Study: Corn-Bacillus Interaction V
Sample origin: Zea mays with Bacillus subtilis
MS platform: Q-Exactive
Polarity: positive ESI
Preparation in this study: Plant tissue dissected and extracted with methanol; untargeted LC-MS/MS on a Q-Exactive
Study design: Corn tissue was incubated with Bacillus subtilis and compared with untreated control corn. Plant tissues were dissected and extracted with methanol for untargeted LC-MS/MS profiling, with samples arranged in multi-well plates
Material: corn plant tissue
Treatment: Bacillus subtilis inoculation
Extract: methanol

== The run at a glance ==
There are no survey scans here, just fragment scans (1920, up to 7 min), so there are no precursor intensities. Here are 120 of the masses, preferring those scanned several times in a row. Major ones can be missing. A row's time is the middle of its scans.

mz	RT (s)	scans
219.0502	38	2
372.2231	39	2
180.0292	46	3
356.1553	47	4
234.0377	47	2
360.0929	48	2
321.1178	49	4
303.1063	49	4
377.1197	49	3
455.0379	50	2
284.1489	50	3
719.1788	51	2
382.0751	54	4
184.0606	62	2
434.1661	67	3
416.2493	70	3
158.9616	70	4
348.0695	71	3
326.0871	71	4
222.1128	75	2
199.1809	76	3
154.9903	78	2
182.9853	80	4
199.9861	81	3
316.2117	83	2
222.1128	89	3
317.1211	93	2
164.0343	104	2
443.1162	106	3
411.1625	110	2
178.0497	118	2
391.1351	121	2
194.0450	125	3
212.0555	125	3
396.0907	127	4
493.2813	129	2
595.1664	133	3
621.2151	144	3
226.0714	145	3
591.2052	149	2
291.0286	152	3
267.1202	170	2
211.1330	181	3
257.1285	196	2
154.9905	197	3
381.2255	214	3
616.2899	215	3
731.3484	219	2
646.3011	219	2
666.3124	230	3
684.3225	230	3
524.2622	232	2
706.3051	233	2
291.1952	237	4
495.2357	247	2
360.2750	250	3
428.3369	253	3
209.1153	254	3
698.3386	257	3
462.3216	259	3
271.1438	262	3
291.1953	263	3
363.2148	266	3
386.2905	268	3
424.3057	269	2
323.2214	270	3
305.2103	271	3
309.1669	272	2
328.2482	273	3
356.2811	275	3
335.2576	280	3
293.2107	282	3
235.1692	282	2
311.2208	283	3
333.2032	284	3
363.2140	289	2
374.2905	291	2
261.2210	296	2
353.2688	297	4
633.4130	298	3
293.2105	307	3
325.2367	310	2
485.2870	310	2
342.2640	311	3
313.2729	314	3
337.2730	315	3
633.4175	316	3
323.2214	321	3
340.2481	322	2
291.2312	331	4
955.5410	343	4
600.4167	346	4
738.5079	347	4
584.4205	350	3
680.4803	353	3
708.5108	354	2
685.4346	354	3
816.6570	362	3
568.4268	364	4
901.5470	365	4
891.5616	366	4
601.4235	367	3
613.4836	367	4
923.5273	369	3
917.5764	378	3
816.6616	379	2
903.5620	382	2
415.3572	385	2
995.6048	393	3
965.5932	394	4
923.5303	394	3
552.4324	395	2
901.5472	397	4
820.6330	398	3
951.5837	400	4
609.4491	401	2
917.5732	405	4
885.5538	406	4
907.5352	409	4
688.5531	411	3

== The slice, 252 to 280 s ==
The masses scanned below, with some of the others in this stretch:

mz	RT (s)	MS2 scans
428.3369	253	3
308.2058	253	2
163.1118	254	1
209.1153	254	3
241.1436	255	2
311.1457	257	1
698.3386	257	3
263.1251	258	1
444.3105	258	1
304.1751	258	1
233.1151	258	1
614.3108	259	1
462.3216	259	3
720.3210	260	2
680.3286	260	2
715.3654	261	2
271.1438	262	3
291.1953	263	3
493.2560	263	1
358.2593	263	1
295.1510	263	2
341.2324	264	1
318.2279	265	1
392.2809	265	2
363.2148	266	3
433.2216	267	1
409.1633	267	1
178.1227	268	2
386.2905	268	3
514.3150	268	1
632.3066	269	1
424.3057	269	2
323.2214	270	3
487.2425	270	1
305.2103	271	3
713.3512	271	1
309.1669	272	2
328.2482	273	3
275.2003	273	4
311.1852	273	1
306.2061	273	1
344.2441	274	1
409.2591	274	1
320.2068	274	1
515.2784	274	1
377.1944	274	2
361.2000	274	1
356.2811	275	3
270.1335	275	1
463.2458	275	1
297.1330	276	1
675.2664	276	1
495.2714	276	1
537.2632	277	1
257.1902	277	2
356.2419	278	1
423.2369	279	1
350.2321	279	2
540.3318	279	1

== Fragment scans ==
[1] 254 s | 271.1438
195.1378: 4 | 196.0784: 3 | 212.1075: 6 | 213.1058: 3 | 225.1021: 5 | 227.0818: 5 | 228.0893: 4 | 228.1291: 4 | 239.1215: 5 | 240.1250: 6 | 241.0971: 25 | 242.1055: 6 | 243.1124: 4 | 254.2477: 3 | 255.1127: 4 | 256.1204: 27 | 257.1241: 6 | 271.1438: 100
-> Formula only (level 4): ion C16H19N2O2+; adduct uncertain.
Fragment ions: 212.1075 C14H14NO+ (C2H5NO lost); 225.1021 C14H13N2O+ (C2H6O lost); 227.0818 C13H11N2O2+ (C3H8 lost); 228.0893 C13H12N2O2+•; 240.1250 C15H16N2O+•; 241.0971 C14H13N2O2+ (C2H6 lost); 242.1055 C14H14N2O2+•; 243.1124 C14H15N2O2+ (C2H4 lost); 255.1127 C15H15N2O2+ (CH4 lost); 256.1204 C15H16N2O2+•; 271.1438 C16H19N2O2+ (precursor)

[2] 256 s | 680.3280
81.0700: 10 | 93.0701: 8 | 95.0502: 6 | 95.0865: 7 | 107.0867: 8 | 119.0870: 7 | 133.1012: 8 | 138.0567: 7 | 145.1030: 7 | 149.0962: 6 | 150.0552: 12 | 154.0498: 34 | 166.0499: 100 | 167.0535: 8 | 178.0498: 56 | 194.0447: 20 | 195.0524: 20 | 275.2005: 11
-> Fragments with one fitting formula: 133.1012 C10H13+, 95.0865 C7H11+, 95.0502 C6H7O+, 93.0701 C7H9+, 81.0700 C6H9+.

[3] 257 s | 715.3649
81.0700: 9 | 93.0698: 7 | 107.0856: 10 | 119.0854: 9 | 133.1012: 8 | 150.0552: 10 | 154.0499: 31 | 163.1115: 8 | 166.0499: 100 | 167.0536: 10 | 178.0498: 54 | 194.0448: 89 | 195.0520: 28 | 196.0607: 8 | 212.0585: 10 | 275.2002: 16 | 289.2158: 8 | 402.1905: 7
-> Fragments with one fitting formula: 133.1012 C10H13+, 119.0854 C9H11+, 107.0856 C8H11+, 93.0698 C7H9+, 81.0700 C6H9+.

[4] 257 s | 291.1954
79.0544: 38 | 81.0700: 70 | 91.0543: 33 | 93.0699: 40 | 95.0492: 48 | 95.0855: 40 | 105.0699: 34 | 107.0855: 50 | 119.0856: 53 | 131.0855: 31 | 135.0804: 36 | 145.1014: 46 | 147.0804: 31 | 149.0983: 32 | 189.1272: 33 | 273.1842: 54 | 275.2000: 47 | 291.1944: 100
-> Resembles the [M+H]+ spectrum of 8-[3-oxo-2-[(E)-pent-2-enyl]cyclopenten-1-yl]octanoic acid (CCC=CCC1=C(CCCCCCCC(=O)O)CCC1=O, m/z 293.2111); the precursor differs by -H2. So [M+H]+ of C18H26O3. Probably two fewer hydrogens (one more ring or double bond); the site is not known. The formula is firmer than the structure.
Fragment ions: 79.0544 C6H7+; 81.0700 C6H9+; 91.0543 C7H7+; 93.0699 C7H9+; 95.0492 C6H7O+; 95.0855 C7H11+; 105.0699 C8H9+; 107.0855 C8H11+; 119.0856 C9H11+; 131.0855 C10H11+; 135.0804 C9H11O+; 145.1014 C11H13+; 147.0804 C10H11O+; 189.1272 C13H17O+; 273.1842 C18H25O2+ (H2O lost); 291.1944 C18H27O3+ (precursor)

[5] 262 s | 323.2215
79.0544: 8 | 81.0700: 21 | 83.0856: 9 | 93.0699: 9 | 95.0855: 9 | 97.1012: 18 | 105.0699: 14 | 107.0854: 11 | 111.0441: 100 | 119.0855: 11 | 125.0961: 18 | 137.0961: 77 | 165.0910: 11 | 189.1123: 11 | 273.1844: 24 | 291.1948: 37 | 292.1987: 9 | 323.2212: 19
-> Composition C19H31O4+; not identified further. Estimated probability 0.98.
Fragment ions: 79.0544 C6H7+; 81.0700 C6H9+; 83.0856 C6H11+; 93.0699 C7H9+; 95.0855 C7H11+; 97.1012 C7H13+; 105.0699 C8H9+; 107.0854 C8H11+; 111.0441 C6H7O2+; 119.0855 C9H11+; 125.0961 C8H13O+; 137.0961 C9H13O+; 165.0910 C10H13O2+; 189.1123 C9H17O4+; 273.1844 C18H25O2+; 291.1948 C18H27O3+ (CH4O lost); 323.2212 C19H31O4+ (precursor)

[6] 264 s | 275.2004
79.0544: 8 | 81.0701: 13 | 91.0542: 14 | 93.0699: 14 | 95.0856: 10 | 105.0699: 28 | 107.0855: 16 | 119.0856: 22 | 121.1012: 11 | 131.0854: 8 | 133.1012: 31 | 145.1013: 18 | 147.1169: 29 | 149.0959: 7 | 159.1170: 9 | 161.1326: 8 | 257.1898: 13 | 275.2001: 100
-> Composition C18H27O2+; not identified further. Estimated probability 1.00.
Fragment ions: 79.0544 C6H7+; 81.0701 C6H9+; 91.0542 C7H7+; 93.0699 C7H9+; 95.0856 C7H11+; 105.0699 C8H9+; 107.0855 C8H11+; 119.0856 C9H11+; 131.0854 C10H11+; 133.1012 C10H13+; 145.1013 C11H13+; 147.1169 C11H15+; 149.0959 C10H13O+; 159.1170 C12H15+; 161.1326 C12H17+; 257.1898 C18H25O+ (H2O lost); 275.2001 C18H27O2+ (precursor)

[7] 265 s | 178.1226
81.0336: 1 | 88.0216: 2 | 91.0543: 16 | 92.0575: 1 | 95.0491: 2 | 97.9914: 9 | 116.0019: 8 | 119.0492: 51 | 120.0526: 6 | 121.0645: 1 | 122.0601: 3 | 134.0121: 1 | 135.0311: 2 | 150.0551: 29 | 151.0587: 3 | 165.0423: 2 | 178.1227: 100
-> Composition C11H16NO+; not identified further. Estimated probability 0.96.
Fragment ions: 91.0543 C7H7+ (C4H9NO lost); 95.0491 C6H7O+ (C5H9N lost); 119.0492 C8H7O+ (C3H9N lost); 122.0601 C7H8NO+ (C4H8 lost); 178.1227 C11H16NO+ (precursor)

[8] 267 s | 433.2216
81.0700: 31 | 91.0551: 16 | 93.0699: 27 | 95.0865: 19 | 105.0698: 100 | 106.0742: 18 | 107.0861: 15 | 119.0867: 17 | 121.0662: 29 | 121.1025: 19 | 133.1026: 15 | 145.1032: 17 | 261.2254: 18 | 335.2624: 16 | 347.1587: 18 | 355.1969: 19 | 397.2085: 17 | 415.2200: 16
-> Fragments with one fitting formula: 107.0861 C8H11+, 105.0698 C8H9+, 95.0865 C7H11+, 93.0699 C7H9+, 91.0551 C7H7+, 81.0700 C6H9+. Possible markers: 91.0551 (benzyl or tropylium).

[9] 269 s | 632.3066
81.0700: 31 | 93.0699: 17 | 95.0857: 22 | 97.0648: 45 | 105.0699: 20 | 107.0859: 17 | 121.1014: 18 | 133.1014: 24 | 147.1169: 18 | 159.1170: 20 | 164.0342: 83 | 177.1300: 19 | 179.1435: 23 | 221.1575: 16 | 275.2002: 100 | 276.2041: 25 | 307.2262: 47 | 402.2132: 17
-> Fragments with one fitting formula: 159.1170 C12H15+, 147.1169 C11H15+, 133.1014 C10H13+, 107.0859 C8H11+, 105.0699 C8H9+, 95.0857 C7H11+, 93.0699 C7H9+, 81.0700 C6H9+.

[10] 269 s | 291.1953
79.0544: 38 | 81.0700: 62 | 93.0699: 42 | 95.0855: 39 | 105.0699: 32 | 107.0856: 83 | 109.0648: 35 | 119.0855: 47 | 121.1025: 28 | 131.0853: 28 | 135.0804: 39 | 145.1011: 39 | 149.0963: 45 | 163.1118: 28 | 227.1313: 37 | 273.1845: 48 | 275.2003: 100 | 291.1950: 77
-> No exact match. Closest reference: 8-[3-oxo-2-[(E)-pent-2-enyl]cyclopenten-1-yl]octanoic acid, CCC=CCC1=C(CCCCCCCC(=O)O)CCC1=O ([M+H]+ 293.2111), shifted by -2.0157 (-H2). That gives C18H26O3 ([M+H]+). The formula is firmer than the structure.
Fragment ions: 79.0544 C6H7+; 81.0700 C6H9+; 93.0699 C7H9+; 95.0855 C7H11+; 105.0699 C8H9+; 107.0856 C8H11+; 109.0648 C7H9O+; 119.0855 C9H11+; 131.0853 C10H11+; 135.0804 C9H11O+; 145.1011 C11H13+; 149.0963 C10H13O+; 163.1118 C11H15O+; 273.1845 C18H25O2+ (H2O lost); 291.1950 C18H27O3+ (precursor)

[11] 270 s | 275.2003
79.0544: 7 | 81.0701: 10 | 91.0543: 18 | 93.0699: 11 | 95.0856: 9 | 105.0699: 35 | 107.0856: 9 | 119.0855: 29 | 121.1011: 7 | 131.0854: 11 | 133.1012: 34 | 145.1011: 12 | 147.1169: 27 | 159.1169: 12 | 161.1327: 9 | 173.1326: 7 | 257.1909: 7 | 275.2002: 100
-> Composition C18H27O2+; not identified further. Possibly formed in the source. Estimated probability 1.00.
Fragment ions: 79.0544 C6H7+; 81.0701 C6H9+; 91.0543 C7H7+; 93.0699 C7H9+; 95.0856 C7H11+; 105.0699 C8H9+; 107.0856 C8H11+; 119.0855 C9H11+; 131.0854 C10H11+; 133.1012 C10H13+; 145.1011 C11H13+; 147.1169 C11H15+; 159.1169 C12H15+; 161.1327 C12H17+; 173.1326 C13H17+; 257.1909 C18H25O+ (H2O lost); 275.2002 C18H27O2+ (precursor)

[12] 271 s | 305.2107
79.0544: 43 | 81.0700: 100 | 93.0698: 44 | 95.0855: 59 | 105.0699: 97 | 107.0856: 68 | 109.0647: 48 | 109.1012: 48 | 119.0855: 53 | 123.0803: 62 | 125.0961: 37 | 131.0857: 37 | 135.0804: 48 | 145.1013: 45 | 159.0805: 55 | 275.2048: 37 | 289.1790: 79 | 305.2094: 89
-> Composition C19H29O3+; not identified further. Estimated probability 1.00.
Fragment ions: 79.0544 C6H7+; 81.0700 C6H9+; 93.0698 C7H9+; 95.0855 C7H11+; 105.0699 C8H9+; 107.0856 C8H11+; 109.0647 C7H9O+; 109.1012 C8H13+; 119.0855 C9H11+; 123.0803 C8H11O+; 125.0961 C8H13O+; 131.0857 C10H11+; 135.0804 C9H11O+; 145.1013 C11H13+; 159.0805 C11H11O+; 289.1790 C18H25O3+ (CH4 lost); 305.2094 C19H29O3+ (precursor)

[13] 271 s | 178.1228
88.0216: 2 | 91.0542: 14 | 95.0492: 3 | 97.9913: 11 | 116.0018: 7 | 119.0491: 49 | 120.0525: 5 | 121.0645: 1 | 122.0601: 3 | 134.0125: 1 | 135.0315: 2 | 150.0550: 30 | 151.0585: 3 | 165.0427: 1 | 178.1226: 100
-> Composition C11H16NO+; not identified further. Estimated probability 0.96.
Fragment ions: 91.0542 C7H7+ (C4H9NO lost); 95.0492 C6H7O+ (C5H9N lost); 119.0491 C8H7O+ (C3H9N lost); 122.0601 C7H8NO+ (C4H8 lost); 178.1226 C11H16NO+ (precursor)

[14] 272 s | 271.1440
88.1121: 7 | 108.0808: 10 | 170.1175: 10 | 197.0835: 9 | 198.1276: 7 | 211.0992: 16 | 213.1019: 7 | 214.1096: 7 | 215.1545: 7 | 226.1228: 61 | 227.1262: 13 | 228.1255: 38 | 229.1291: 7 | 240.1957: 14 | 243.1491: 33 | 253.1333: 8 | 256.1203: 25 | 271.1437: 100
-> Likely formula C16H18N2O2 ([M+H]+, ion C16H19N2O2+). Estimated probability 0.91.
Fragment ions: 108.0808 C7H10N+; 197.0835 C13H11NO+•; 198.1276 C14H16N+ (C2H3NO2 lost); 211.0992 C14H13NO+•; 213.1019 C13H13N2O+ (C3H6O lost); 214.1096 C13H14N2O+•; 215.1545 C14H19N2+ (C2O2 lost); 226.1228 C15H16NO+ (CH3NO lost); 228.1255 C14H16N2O+•; 243.1491 C15H19N2O+ (CO lost); 253.1333 C16H17N2O+ (H2O lost); 256.1203 C15H16N2O2+•; 271.1437 C16H19N2O2+ (precursor)

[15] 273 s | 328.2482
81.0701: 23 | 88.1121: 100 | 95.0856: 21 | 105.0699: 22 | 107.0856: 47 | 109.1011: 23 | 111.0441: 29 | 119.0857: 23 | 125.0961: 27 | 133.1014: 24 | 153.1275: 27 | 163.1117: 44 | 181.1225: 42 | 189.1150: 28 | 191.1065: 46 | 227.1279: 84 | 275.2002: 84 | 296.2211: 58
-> Composition C18H34NO4+; not identified further. Estimated probability 0.96.
Fragment ions: 81.0701 C6H9+; 88.1121 C5H14N+; 95.0856 C7H11+; 105.0699 C8H9+; 107.0856 C8H11+; 109.1011 C8H13+; 111.0441 C6H7O2+; 119.0857 C9H11+; 125.0961 C8H13O+; 133.1014 C10H13+; 153.1275 C10H17O+; 163.1117 C11H15O+; 181.1225 C11H17O2+; 227.1279 C12H19O4+; 275.2002 C18H27O2+ (2 H2O + NH3 lost); 296.2211 C17H30NO3+ (CH4O lost)

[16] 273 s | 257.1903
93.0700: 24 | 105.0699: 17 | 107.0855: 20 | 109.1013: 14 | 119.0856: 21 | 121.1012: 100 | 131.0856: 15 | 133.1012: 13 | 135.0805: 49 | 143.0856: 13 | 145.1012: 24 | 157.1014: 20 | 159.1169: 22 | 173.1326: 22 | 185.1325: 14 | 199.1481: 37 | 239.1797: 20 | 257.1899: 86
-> Composition C18H25O+; not identified further. Estimated probability 1.00.
Fragment ions: 93.0700 C7H9+; 105.0699 C8H9+; 107.0855 C8H11+; 109.1013 C8H13+; 119.0856 C9H11+; 131.0856 C10H11+; 133.1012 C10H13+; 135.0805 C9H11O+; 143.0856 C11H11+; 145.1012 C11H13+; 157.1014 C12H13+; 159.1169 C12H15+ (C6H10O lost); 173.1326 C13H17+ (C5H8O lost); 185.1325 C14H17+ (C4H8O lost); 199.1481 C15H19+ (C3H6O lost); 239.1797 C18H23+ (H2O lost); 257.1899 C18H25O+ (precursor)

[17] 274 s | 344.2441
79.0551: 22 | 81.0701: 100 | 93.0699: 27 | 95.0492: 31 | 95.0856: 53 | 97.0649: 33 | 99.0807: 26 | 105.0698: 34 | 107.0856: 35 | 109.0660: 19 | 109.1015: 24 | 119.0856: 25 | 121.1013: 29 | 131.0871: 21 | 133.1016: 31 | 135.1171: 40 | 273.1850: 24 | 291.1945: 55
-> A weak lead: FA 18:3;O3, C18H30O5, [M+NH4]+. Estimated probability 0.55.
Fragment ions: 79.0551 C6H7+; 81.0701 C6H9+; 93.0699 C7H9+; 95.0492 C6H7O+; 95.0856 C7H11+; 97.0649 C6H9O+; 99.0807 C6H11O+; 105.0698 C8H9+; 107.0856 C8H11+; 109.1015 C8H13+; 119.0856 C9H11+; 133.1016 C10H13+; 135.1171 C10H15+; 273.1850 C18H25O2+; 291.1945 C18H27O3+ (2 H2O + NH3 lost)

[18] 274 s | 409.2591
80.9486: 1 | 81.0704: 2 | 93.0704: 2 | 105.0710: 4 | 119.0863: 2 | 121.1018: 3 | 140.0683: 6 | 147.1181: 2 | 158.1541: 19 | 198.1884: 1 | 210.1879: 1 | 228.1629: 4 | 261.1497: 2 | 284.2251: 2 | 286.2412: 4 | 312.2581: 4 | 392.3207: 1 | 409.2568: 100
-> Best ion formula, uncertain: C23H37O6+.

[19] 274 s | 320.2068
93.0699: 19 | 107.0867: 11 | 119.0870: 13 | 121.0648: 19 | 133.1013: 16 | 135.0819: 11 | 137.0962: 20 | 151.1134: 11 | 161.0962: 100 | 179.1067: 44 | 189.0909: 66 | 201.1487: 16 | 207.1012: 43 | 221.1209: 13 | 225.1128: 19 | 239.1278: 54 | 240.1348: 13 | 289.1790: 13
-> Likely formula C15H26O6 ([M+NH4]+, ion C15H30NO6+). Estimated probability 0.98.
Fragment ions: 93.0699 C7H9+; 121.0648 C8H9O+; 133.1013 C10H13+; 137.0962 C9H13O+; 161.0962 C11H13O+; 189.0909 C12H13O2+; 201.1487 C11H21O3+; 207.1012 C12H15O3+; 225.1128 C12H17O4+; 239.1278 C13H19O4+; 240.1348 C13H20O4+•

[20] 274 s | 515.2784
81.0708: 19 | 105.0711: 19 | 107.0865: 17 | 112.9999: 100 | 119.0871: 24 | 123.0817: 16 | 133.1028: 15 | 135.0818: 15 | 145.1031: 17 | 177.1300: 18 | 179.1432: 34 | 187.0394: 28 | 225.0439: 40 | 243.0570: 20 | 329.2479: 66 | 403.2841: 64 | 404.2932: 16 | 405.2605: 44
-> Fragments with one fitting formula: 107.0865 C8H11+, 81.0708 C6H9+.

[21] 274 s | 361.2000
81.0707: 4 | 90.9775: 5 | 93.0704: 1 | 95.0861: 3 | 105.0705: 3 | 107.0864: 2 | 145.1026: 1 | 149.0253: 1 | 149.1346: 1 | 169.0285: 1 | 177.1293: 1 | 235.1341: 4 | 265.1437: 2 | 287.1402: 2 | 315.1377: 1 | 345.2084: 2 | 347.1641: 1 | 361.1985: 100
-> Composition C21H29O5+; not identified further. A better scan would help confirm this.

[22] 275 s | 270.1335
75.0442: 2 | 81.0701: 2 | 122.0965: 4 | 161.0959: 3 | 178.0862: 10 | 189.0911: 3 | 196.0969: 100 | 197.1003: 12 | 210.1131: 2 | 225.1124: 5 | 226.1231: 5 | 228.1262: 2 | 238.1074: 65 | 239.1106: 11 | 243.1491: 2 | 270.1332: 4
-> Best ion formula, uncertain: C13H20NO5+. Estimated probability 0.60.
Fragment ions: 178.0862 C10H12NO2+ (C3H8O3 lost); 196.0969 C10H14NO3+ (C3H6O2 lost); 225.1124 C12H17O4+ (CH3NO lost); 238.1074 C12H16NO4+ (CH4O lost); 270.1332 C13H20NO5+ (precursor)

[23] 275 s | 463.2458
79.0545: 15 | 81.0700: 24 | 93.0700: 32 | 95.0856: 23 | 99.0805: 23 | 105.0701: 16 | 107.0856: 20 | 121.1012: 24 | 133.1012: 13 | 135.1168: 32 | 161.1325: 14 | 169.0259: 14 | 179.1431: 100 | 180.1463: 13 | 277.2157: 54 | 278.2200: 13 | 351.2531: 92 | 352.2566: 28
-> Fragments with one fitting formula: 161.1325 C12H17+, 135.1168 C10H15+, 133.1012 C10H13+, 107.0856 C8H11+, 105.0701 C8H9+, 95.0856 C7H11+, 93.0700 C7H9+, 81.0700 C6H9+, 79.0545 C6H7+.

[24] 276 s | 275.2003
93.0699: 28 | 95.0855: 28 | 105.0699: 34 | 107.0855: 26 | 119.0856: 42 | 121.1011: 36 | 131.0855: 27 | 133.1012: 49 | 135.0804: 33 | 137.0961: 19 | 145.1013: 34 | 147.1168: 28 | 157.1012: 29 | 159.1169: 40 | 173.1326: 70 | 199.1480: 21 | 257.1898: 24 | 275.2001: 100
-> Composition C18H27O2+; not identified further. Possibly formed in the source. Estimated probability 1.00.
Fragment ions: 93.0699 C7H9+; 95.0855 C7H11+; 105.0699 C8H9+; 107.0855 C8H11+; 119.0856 C9H11+; 131.0855 C10H11+; 133.1012 C10H13+; 135.0804 C9H11O+; 137.0961 C9H13O+; 145.1013 C11H13+; 147.1168 C11H15+; 157.1012 C12H13+; 159.1169 C12H15+; 173.1326 C13H17+; 199.1480 C15H19+ (C3H8O2 lost); 257.1898 C18H25O+ (H2O lost); 275.2001 C18H27O2+ (precursor)

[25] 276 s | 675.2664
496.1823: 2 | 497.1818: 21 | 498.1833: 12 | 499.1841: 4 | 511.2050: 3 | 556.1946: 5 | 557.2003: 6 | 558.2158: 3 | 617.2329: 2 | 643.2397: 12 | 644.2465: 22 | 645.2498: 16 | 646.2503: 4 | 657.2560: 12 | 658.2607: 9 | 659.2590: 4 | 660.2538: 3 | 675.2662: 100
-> Ranked ion formulas (unconfirmed): C38H40N2NaO8+, score 0.22. Mass differences fit H2O to 657.2560, CH4O to 643.2397.

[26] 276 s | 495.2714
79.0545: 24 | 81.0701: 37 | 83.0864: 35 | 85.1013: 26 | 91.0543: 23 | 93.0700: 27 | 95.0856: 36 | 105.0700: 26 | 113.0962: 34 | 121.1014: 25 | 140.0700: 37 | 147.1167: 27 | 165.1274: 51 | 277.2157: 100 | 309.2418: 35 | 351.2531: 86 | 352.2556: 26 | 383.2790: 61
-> Ranked ion formulas (unconfirmed): C25H39N2O8+, score 0.11. Fragments with one fitting formula: 147.1167 C11H15+, 105.0700 C8H9+, 95.0856 C7H11+, 93.0700 C7H9+, 91.0543 C7H7+, 85.1013 C6H13+, 83.0864 C6H11+, 81.0701 C6H9+, 79.0545 C6H7+. Possible markers: 91.0543 (benzyl or tropylium).

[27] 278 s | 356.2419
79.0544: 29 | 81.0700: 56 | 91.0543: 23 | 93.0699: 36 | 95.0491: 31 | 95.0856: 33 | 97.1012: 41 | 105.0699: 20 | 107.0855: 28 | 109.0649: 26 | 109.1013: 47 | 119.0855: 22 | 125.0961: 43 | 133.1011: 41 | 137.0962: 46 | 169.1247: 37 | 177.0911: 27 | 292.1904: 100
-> Composition C19H34NO5+; not identified further. Estimated probability 0.99.
Fragment ions: 79.0544 C6H7+; 81.0700 C6H9+; 91.0543 C7H7+; 93.0699 C7H9+; 95.0491 C6H7O+; 95.0856 C7H11+; 97.1012 C7H13+; 105.0699 C8H9+; 107.0855 C8H11+; 109.0649 C7H9O+; 109.1013 C8H13+; 119.0855 C9H11+; 125.0961 C8H13O+; 133.1011 C10H13+; 137.0962 C9H13O+; 177.0911 C11H13O2+; 292.1904 C17H26NO3+

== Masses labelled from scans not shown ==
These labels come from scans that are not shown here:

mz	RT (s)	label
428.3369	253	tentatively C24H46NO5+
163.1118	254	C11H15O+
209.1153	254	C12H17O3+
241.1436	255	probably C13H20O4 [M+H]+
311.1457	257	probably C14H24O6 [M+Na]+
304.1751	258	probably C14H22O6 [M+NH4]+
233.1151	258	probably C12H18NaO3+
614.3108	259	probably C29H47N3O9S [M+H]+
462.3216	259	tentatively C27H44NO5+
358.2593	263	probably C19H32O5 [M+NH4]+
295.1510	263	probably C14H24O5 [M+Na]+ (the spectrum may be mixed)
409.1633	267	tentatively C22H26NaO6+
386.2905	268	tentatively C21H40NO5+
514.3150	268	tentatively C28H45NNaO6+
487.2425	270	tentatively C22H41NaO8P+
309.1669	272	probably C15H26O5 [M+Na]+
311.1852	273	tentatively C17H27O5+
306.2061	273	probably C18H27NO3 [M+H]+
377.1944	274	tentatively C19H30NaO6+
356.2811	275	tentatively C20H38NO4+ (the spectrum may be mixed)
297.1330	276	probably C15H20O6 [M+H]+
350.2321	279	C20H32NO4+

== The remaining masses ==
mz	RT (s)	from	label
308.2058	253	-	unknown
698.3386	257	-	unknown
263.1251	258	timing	probably [M+Na]+ of the molecule that gives 241.1436 (C13H20O4)
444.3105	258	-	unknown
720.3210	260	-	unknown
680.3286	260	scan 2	unknown
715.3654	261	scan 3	unknown
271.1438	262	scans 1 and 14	probably C16H18N2O2 [M+H]+
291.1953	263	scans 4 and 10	probably C18H26O3 [M+H]+
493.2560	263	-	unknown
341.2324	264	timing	probably [M+H]+ of the molecule that gives 358.2593 (C19H32O5)
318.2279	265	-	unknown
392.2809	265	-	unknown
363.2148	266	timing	probably [M+Na]+ of the molecule that gives 358.2593 (C19H32O5)
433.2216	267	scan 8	unknown
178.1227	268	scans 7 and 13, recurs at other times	C11H16NO+ (perhaps background, or a peak's tail)
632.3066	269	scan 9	unknown
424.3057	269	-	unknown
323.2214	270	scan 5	C19H31O4+
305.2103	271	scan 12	C19H29O3+
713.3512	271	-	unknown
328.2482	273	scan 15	C18H34NO4+
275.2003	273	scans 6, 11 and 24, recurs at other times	C18H27O2+ (perhaps background, or a peak's tail)
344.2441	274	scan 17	tentatively FA 18:3;O3, C18H30O5 [M+NH4]+
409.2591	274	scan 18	tentatively C23H37O6+
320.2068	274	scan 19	probably C15H26O6 [M+NH4]+
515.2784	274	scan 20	unknown
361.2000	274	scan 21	probably C21H29O5+
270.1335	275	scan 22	tentatively C13H20NO5+
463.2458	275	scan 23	unknown
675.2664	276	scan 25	unknown
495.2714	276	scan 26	unknown
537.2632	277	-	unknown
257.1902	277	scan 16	C18H25O+
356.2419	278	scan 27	C19H34NO5+
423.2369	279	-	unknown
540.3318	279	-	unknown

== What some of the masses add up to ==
- At 255 s, 2 masses probably come from one molecule, C13H20O4: 241.1436 [M+H]+ and 263.1251 [M+Na]+.
- At 263 s, 3 masses probably come from one molecule, C19H32O5: 358.2593 [M+NH4]+, 341.2324 [M+H]+ and 363.2148 [M+Na]+.